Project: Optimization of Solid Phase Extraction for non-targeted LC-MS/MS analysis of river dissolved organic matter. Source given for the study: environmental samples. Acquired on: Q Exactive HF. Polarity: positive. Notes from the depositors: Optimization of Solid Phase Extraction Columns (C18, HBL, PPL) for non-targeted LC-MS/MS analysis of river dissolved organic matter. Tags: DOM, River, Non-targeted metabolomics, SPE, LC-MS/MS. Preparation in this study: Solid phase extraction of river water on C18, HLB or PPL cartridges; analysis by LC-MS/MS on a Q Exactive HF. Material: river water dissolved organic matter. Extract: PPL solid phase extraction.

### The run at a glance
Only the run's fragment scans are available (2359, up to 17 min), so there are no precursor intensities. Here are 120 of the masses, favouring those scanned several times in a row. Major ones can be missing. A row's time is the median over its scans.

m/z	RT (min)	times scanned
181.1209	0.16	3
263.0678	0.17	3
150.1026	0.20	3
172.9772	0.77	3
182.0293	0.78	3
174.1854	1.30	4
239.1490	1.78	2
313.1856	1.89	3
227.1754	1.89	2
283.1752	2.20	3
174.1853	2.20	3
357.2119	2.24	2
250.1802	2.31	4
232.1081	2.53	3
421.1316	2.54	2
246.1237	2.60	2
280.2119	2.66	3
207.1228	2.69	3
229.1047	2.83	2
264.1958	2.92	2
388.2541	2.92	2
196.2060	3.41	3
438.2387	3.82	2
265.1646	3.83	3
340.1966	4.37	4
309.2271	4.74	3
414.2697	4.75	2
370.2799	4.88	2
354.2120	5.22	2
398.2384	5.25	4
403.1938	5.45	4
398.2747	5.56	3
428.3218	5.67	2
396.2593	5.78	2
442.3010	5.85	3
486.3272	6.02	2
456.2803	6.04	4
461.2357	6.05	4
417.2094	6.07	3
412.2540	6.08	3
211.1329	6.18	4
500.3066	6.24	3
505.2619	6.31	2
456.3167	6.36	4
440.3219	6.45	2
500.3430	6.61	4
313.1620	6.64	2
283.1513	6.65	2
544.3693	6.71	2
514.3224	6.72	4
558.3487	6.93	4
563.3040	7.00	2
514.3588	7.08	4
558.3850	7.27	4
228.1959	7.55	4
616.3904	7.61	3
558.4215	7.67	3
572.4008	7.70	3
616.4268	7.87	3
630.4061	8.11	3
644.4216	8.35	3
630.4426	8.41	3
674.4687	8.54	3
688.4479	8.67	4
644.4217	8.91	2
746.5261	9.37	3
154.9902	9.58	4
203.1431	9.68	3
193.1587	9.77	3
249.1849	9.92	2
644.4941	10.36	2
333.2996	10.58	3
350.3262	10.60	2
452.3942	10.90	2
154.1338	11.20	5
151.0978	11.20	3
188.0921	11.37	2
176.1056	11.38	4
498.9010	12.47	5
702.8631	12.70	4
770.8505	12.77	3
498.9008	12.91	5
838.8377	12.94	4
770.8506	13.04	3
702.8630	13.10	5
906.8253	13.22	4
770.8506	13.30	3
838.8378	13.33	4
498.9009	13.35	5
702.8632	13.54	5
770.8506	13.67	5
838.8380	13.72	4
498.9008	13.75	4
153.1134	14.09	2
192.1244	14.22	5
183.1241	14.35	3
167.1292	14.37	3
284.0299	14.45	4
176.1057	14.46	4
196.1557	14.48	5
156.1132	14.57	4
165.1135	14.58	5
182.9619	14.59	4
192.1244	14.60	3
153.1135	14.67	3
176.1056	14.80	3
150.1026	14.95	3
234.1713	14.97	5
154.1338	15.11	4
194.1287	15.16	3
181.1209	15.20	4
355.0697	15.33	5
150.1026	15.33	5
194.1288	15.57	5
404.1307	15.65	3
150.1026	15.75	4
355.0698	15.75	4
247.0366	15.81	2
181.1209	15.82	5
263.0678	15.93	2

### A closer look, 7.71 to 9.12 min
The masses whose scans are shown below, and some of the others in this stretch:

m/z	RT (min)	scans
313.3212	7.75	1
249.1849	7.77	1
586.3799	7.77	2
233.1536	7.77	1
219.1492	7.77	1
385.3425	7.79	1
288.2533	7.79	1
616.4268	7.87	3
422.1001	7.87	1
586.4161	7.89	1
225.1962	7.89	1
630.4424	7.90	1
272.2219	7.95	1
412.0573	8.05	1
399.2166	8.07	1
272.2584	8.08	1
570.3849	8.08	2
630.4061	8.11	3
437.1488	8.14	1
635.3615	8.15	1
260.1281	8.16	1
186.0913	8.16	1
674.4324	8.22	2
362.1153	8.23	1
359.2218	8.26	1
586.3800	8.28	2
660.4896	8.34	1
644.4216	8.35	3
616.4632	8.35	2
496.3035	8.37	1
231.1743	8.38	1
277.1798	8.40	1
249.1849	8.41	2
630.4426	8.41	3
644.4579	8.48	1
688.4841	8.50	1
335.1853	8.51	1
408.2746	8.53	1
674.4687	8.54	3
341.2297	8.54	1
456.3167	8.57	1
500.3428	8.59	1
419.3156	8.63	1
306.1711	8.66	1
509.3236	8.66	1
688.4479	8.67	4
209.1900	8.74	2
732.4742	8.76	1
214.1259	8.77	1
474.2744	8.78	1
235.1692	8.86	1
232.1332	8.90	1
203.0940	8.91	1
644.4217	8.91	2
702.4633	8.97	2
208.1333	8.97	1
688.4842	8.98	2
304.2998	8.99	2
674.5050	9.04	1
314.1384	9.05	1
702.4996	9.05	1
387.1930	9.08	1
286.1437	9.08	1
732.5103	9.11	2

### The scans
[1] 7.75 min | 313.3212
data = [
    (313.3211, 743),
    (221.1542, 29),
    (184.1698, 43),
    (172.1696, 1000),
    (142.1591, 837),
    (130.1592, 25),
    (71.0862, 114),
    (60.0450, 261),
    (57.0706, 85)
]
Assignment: Assigned ions: 172.1696 C10H22NO+, 142.1591 C9H20N+, 60.0450 C2H6NO+. Ion C19H41N2O+, likely [M+H]+ of C19H40N2O; structure open. Confidence 0.98. Class: Carboxylic acids and derivatives.
Possible structures for C19H40N2O [M+H]+ (probability):
CCCCCCCCNCCC(=O)NCCCCCCCC (in silico) (0.10)
something else (0.90)

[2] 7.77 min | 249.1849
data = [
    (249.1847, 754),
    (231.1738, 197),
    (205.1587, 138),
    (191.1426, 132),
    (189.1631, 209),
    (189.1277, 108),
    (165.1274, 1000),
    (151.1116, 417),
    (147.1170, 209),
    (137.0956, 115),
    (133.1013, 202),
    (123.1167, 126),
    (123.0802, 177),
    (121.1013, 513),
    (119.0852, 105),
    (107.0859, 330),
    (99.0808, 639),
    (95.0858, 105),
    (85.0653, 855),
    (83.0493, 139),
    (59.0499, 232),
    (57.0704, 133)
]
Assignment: Peaks explained: 165.1274 C11H17O+, 99.0808 C6H11O+, 85.0653 C5H9O+. Ion formula C16H25O2+; adduct and structure open. Confidence 1.00.

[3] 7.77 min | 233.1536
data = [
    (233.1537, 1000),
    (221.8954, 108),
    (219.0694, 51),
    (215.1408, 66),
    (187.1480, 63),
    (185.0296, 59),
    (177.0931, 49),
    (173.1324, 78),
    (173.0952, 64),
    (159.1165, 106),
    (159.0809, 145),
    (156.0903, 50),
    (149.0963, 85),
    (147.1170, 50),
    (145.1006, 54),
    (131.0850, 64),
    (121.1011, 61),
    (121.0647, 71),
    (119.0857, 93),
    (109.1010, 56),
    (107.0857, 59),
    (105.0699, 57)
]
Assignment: Fragment formulas: 159.1165 C12H15+, 159.0809 C11H11O+. Ion formula C15H21O2+; adduct and structure open. Confidence 1.00.
Possible structures for C15H20O2 [M+H]+ (probability):
Isovelleral, CC1(C)CC2C=C(C=O)C3(C=O)CC3(C)C2C1 (0.37)
C=C(C)C1C2OC2C(=O)C2=CCCC(C)C21C (0.03)
something else (0.60)

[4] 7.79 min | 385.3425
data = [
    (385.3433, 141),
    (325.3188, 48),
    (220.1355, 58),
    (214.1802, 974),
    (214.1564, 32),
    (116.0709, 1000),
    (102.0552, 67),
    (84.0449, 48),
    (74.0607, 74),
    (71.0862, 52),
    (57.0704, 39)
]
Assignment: Fragments: 214.1802 C12H24NO2+, 116.0709 C5H10NO2+, 102.0552 C4H8NO2+, 84.0449 C4H6NO+, 74.0607 C3H8NO+, 71.0862 C5H11+. Ion C22H45N2O3+, likely [M+H]+ of C22H44N2O3; structure open. Confidence 0.99.

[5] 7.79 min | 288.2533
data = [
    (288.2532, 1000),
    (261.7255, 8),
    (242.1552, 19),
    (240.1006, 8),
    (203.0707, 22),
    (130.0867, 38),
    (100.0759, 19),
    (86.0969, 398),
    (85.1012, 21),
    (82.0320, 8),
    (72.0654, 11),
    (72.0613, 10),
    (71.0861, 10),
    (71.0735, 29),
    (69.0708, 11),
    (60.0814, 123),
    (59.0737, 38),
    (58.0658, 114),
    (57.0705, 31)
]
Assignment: Peaks explained: 86.0969 C5H12N+, 60.0814 C3H10N+. Ion formula C16H34NO3+; adduct and structure open. Confidence 1.00.

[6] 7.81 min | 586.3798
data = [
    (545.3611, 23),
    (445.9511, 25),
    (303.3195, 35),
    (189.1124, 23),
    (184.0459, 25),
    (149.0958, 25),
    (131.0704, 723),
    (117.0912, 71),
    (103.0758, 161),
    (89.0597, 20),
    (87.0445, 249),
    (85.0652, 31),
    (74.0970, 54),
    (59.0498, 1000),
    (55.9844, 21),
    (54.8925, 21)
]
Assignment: Peaks explained: 131.0704 C6H11O3+, 103.0758 C5H11O2+, 87.0445 C4H7O2+, 59.0498 C3H7O+. Ion C27H56NO12+, likely [M+NH4]+ of C27H52O12; structure open. Confidence 0.94.

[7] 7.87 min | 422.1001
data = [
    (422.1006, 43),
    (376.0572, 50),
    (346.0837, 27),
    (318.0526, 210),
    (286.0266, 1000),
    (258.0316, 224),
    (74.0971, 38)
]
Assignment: Peaks explained: 318.0526 C16H13ClNO4+, 286.0266 C15H9ClNO3+, 258.0316 C14H9ClNO2+. C20H20ClNO7, seen as [M+H]+; assigned to O-Des[2-aminoethyl]-O-carboxymethyl dehydroamlodipine, CCOC(=O)c1c(COCC(=O)O)nc(C)c(C(=O)OC)c1-c1ccccc1Cl. Confidence 0.95.
Possible structures for C20H20ClNO7 [M+H]+ (probability):
O-Des[2-aminoethyl]-O-carboxymethyl dehydroamlodipine, CCOC(=O)c1c(COCC(=O)O)nc(C)c(C(=O)OC)c1-c1ccccc1Cl (0.95)
something else (0.05)

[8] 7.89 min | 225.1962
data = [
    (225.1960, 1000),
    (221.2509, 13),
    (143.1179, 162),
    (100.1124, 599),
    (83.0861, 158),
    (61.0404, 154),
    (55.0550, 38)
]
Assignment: Assigned ions: 143.1179 C7H15N2O+, 100.1124 C6H14N+. C13H24N2O, seen as [M+H]+; assigned to Dicyclohexylurea, O=C(NC1CCCCC1)NC1CCCCC1. Confidence 1.00. Class: Organic carbonic acids and derivatives.
Possible structures for C13H24N2O [M+H]+ (probability):
Dicyclohexylurea, O=C(NC1CCCCC1)NC1CCCCC1 (1.00)
something else (0.00)

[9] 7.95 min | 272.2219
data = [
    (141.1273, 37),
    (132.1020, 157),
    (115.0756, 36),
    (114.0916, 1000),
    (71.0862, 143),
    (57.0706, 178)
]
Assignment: Fragments: 114.0916 C6H12NO+, 57.0706 C4H9+. Ion C15H30NO3+, likely [M+H]+ of C15H29NO3; structure open. Confidence 0.99.
Possible structures for C15H29NO3 [M+H]+ (probability):
6-(7-methyloctanoylamino)hexanoic acid, CC(C)CCCCCC(=O)NCCCCCC(=O)O (0.10)
something else (0.90)

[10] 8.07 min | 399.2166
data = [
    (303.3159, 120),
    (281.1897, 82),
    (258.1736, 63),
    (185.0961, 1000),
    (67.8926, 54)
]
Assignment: Assigned product ions: 281.1897 C20H25O+, 185.0961 C13H13O+. Ion formula C24H31O5+; adduct and structure open. Confidence 0.99.
Possible structures for C24H32O6 [M+H-H2O]+ (probability):
Methylprednisolone acetate, CC(=O)OCC(=O)C1(O)CCC2C3CC(C)C4=CC(=O)C=CC4(C)C3C(O)CC21C (0.16)
something else (0.84)

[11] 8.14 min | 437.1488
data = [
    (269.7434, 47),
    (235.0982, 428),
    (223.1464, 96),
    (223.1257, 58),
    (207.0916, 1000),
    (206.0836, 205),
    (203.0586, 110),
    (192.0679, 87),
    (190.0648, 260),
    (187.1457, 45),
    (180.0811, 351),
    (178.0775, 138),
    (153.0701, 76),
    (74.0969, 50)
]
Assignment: Peaks explained: 235.0982 C14H11N4+, 207.0916 C14H11N2+. Neutral formula C22H21ClN6O2 ([M+H]+); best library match Losartan carboxylic acid, SMILES n1[nH]nnc1-c1ccccc1-c1ccc(Cn2c(CCCC)nc(Cl)c2C(=O)O)cc1. Isomers are not excluded.

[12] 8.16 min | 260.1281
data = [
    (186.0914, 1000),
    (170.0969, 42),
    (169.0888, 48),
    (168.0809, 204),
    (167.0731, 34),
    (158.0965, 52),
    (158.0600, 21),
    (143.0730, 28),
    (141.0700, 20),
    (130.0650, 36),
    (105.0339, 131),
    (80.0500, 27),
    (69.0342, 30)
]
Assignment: Fragment formulas: 186.0914 C12H12NO+, 170.0969 C12H12N+, 168.0809 C12H10N+, 158.0965 C11H12N+, 105.0339 C7H5O+. Ion C15H18NO3+, likely [M+H]+ of C15H17NO3; structure open. Confidence 0.75.

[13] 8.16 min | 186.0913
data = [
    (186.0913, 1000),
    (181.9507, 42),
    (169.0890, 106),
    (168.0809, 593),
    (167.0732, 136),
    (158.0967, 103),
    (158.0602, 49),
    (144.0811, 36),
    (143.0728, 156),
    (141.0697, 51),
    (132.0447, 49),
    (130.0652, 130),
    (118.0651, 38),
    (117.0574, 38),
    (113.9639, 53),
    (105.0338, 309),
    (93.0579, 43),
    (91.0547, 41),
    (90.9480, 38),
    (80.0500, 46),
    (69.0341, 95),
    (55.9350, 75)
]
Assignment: Peaks explained: 168.0809 C12H10N+, 130.0652 C9H8N+, 105.0338 C7H5O+. Ion formula C12H12NO+; adduct and structure open. Confidence 0.99.

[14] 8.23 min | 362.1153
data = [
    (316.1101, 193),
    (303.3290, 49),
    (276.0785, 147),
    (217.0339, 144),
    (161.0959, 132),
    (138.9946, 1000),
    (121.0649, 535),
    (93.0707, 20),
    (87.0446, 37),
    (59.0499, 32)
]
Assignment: Neutral losses: CH2O2 (formic acid (or H2O + CO)) to 316.1101. [M+H]+, C19H20ClNO4, CC(C)(Oc1ccc(CCNC(=O)c2ccc(Cl)cc2)cc1)C(=O)O, bezafibrate [level 2]

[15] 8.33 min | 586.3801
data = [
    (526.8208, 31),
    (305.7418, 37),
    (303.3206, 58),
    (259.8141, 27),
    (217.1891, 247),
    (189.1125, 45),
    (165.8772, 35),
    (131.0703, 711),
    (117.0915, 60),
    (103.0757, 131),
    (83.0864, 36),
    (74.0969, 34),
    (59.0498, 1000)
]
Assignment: Peaks explained: 131.0703 C6H11O3+, 103.0757 C5H11O2+, 59.0498 C3H7O+. Ion C27H56NO12+, likely [M+NH4]+ of C27H52O12; structure open. Confidence 0.93.

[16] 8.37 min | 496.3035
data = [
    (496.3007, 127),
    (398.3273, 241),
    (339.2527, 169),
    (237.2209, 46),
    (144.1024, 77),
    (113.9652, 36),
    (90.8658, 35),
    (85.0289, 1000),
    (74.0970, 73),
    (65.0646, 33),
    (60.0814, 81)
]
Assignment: Fragments: 398.3273 C23H44NO4+, 339.2527 C20H35O4+, 85.0289 C4H5O2+. Ion formula C23H47NO8P+; adduct and structure open. Confidence 0.99.

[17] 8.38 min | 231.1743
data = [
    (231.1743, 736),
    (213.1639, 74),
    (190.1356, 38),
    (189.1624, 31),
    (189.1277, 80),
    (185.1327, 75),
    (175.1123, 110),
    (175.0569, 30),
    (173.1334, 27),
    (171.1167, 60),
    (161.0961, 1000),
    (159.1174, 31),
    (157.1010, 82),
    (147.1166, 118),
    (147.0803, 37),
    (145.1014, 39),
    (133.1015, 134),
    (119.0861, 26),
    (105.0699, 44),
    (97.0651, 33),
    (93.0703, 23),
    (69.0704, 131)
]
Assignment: Fragments: 175.1123 C12H15O+, 161.0961 C11H13O+, 157.1010 C12H13+, 147.1166 C11H15+, 133.1015 C10H13+, 69.0704 C5H9+. Ion formula C16H23O+; adduct and structure open. Confidence 0.99.

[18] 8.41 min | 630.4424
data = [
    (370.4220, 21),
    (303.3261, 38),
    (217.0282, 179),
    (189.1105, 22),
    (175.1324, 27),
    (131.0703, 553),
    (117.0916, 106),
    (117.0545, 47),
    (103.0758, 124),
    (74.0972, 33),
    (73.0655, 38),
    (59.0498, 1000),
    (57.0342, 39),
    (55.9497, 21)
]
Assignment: Peaks explained: 131.0703 C6H11O3+, 59.0498 C3H7O+. Ion C30H64NO12+, likely [M+NH4]+ of C30H60O12; structure open. Confidence 0.93.
Possible structures for C30H60O12 [M+NH4]+ (probability):
CC(O)COC(C)COC(C)COC(C)COC(C)COC(C)COC(C)COC(C)COC(C)COC(C)C(=O)O (in silico) (0.11)
CC(O)COC(C)COC(C)COC(C)COC(C)COC(C)COC(C)COC(C)COC(C)COCCC(=O)O (0.04)
something else (0.85)

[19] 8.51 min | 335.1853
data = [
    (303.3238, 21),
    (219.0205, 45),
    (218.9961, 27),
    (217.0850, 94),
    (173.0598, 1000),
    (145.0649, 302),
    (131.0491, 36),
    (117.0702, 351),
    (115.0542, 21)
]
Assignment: Fragments: 173.0598 C11H9O2+, 145.0649 C10H9O+, 117.0702 C9H9+. Ion C19H27O5+, likely [M+H]+ of C19H26O5; structure open. Confidence 0.95.

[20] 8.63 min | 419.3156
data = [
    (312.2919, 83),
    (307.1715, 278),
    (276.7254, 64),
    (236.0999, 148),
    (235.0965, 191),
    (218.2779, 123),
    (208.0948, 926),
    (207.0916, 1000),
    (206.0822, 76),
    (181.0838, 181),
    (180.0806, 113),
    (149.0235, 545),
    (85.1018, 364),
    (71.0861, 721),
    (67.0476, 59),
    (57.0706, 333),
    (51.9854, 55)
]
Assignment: Best ion formula, uncertain: C26H43O4+. This scan alone may not settle the call. Some main peaks are unassigned, so the spectrum may be mixed.

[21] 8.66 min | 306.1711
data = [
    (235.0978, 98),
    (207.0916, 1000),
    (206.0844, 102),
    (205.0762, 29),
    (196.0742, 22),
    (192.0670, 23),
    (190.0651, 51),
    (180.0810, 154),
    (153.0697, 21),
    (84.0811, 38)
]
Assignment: Best ion formula, uncertain: C18H20N5+. Confidence 0.84.

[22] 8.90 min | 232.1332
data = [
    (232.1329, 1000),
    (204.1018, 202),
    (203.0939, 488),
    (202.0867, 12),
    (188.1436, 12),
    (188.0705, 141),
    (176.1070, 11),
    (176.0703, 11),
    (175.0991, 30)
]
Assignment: The precursor loses C2H4 (ethylene) to 204.1018. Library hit: 7-Diethylamino-4-methylcoumarin; C14H17NO2; [M+H]+; CCN(CC)c1ccc2c(C)cc(=O)oc2c1.

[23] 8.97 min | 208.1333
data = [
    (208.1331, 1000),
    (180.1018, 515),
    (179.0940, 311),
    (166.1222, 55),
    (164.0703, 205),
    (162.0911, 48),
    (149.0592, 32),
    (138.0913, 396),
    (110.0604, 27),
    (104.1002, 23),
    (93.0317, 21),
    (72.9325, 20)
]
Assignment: Fragment formulas: 180.1018 C10H14NO2+, 166.1222 C10H16NO+, 164.0703 C9H10NO2+, 138.0913 C8H12NO+. Ion formula C12H18NO2+; adduct and structure open. Confidence 1.00.

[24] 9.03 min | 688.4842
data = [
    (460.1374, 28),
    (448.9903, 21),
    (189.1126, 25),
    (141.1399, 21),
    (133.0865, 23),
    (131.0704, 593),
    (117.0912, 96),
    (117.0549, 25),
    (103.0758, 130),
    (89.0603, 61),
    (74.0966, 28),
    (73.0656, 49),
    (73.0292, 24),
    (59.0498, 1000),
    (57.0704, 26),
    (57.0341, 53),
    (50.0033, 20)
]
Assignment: Ion C33H70NO13+, likely [M+NH4]+ of C33H66O13; structure open. Confidence 0.95. Class: Organooxygen compounds.
Possible structures for C33H66O13 [M+NH4]+ (probability):
CC(O)COC(C)COC(C)COC(C)COC(C)COC(C)COC(C)COC(C)COC(C)COC(C)COC(C)C(=O)O (in silico) (0.10)
CC(O)COC(C)COC(C)COC(C)COC(C)COC(C)COC(C)COC(C)COC(C)COC(C)COCCC(=O)O (0.08)
something else (0.82)

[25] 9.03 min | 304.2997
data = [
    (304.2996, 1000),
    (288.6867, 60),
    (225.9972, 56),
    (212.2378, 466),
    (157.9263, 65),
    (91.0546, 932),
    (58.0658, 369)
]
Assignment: Assigned ions: 212.2378 C14H30N+, 91.0546 C7H7+. [M]+ of C21H38N: Benzododecinium, CCCCCCCCCCCC[N+](C)(C)Cc1ccccc1, or an isomer much like it. Confidence 0.97. Class: Benzene and substituted derivatives.

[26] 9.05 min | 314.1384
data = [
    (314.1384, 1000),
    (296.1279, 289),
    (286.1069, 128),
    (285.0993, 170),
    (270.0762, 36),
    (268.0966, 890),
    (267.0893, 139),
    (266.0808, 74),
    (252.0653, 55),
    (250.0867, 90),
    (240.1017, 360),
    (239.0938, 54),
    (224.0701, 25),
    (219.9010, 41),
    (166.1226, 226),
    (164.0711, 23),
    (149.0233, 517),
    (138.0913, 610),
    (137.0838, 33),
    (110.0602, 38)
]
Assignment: Assigned ions: 268.0966 C16H14NO3+, 138.0913 C8H12NO+. C18H19NO4, seen as [M+H]+. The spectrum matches 2-[4-(Diethylamino)-2-hydroxybenzoyl]benzoic acid, CCN(CC)c1ccc(C(=O)c2ccccc2C(=O)O)c(O)c1 (MSI level 2).

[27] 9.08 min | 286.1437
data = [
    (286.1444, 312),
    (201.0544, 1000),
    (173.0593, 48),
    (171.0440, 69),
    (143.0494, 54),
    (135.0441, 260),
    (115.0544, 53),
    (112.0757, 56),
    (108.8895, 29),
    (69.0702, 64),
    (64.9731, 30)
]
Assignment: The precursor loses C5H11N (piperidine) to 201.0544. [M+H]+, C17H19NO3, O=C(C=CC=Cc1ccc2c(c1)OCO2)N1CCCCC1, Piperine [level 2]

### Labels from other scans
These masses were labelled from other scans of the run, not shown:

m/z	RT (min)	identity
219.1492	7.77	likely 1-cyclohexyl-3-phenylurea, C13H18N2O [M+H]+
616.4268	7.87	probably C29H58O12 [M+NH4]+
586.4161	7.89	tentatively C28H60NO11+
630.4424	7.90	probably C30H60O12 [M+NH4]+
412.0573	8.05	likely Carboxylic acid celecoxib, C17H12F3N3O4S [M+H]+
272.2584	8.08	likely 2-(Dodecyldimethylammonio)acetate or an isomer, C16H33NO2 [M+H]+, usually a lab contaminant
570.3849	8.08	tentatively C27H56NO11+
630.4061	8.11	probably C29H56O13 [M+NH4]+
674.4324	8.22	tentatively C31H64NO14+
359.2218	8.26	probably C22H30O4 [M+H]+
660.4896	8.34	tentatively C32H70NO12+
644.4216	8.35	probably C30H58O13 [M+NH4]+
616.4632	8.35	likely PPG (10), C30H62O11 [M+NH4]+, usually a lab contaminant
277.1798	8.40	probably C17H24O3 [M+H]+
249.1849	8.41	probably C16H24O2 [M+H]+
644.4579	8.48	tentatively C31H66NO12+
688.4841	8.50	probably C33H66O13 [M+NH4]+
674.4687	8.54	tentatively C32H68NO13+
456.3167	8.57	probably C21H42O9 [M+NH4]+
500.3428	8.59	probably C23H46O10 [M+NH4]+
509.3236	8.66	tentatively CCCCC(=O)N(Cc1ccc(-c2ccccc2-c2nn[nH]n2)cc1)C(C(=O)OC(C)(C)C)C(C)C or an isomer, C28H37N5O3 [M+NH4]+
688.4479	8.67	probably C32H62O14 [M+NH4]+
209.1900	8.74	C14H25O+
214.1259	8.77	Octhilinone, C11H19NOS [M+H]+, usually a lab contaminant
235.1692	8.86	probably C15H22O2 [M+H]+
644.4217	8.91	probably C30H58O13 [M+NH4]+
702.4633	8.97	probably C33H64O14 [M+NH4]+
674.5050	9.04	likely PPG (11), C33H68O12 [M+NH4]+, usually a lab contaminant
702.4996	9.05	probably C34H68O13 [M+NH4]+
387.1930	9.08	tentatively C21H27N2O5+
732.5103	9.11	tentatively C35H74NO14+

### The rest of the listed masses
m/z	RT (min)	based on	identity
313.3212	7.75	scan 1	probably C19H40N2O [M+H]+
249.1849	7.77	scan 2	C16H25O2+
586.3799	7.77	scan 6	probably C27H52O12 [M+NH4]+
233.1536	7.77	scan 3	C15H21O2+
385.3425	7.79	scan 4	probably C22H44N2O3 [M+H]+
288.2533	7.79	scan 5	C16H34NO3+
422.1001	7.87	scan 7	O-Des[2-aminoethyl]-O-carboxymethyl dehydroamlodipine, C20H20ClNO7 [M+H]+
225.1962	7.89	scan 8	Dicyclohexylurea, C13H24N2O [M+H]+, usually a lab contaminant
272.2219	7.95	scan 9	probably C15H29NO3 [M+H]+
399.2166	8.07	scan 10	C24H31O5+
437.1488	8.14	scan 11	putatively Losartan carboxylic acid, C22H21ClN6O2 [M+H]+
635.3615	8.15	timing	probably [M+Na]+ of the molecule that gives 630.4061 (C29H56O13)
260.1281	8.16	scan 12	probably C15H17NO3 [M+H]+
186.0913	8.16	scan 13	C12H12NO+
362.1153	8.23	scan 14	putatively bezafibrate, C19H20ClNO4 [M+H]+
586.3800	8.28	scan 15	probably C27H52O12 [M+NH4]+
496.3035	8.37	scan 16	C23H47NO8P+
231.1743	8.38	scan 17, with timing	probably [M+H-H2O]+ of the molecule that gives 249.1849 (C16H24O2)
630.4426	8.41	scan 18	probably C30H60O12 [M+NH4]+
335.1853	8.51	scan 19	probably C19H26O5 [M+H]+
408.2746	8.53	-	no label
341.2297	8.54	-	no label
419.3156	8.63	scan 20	tentatively C26H43O4+ (the spectrum may be mixed)
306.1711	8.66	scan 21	tentatively C18H20N5+
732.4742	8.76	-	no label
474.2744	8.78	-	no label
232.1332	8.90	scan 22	putatively 7-Diethylamino-4-methylcoumarin, C14H17NO2 [M+H]+, usually a lab contaminant
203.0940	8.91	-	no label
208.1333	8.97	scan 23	C12H18NO2+
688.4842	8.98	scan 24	probably C33H66O13 [M+NH4]+
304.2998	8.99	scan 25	Benzododecinium or an isomer, C21H38N [M]+, usually a lab contaminant
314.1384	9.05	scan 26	putatively 2-[4-(Diethylamino)-2-hydroxybenzoyl]benzoic acid, C18H19NO4 [M+H]+, usually a lab contaminant
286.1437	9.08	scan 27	putatively Piperine, C17H19NO3 [M+H]+

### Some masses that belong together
- At 8.11 min, 2 masses probably come from one molecule, C29H56O13: 630.4061 [M+NH4]+ and 635.3615 [M+Na]+.
- At 8.41 min, 2 masses probably come from one molecule, C16H24O2: 249.1849 [M+H]+ and 231.1743 [M+H-H2O]+.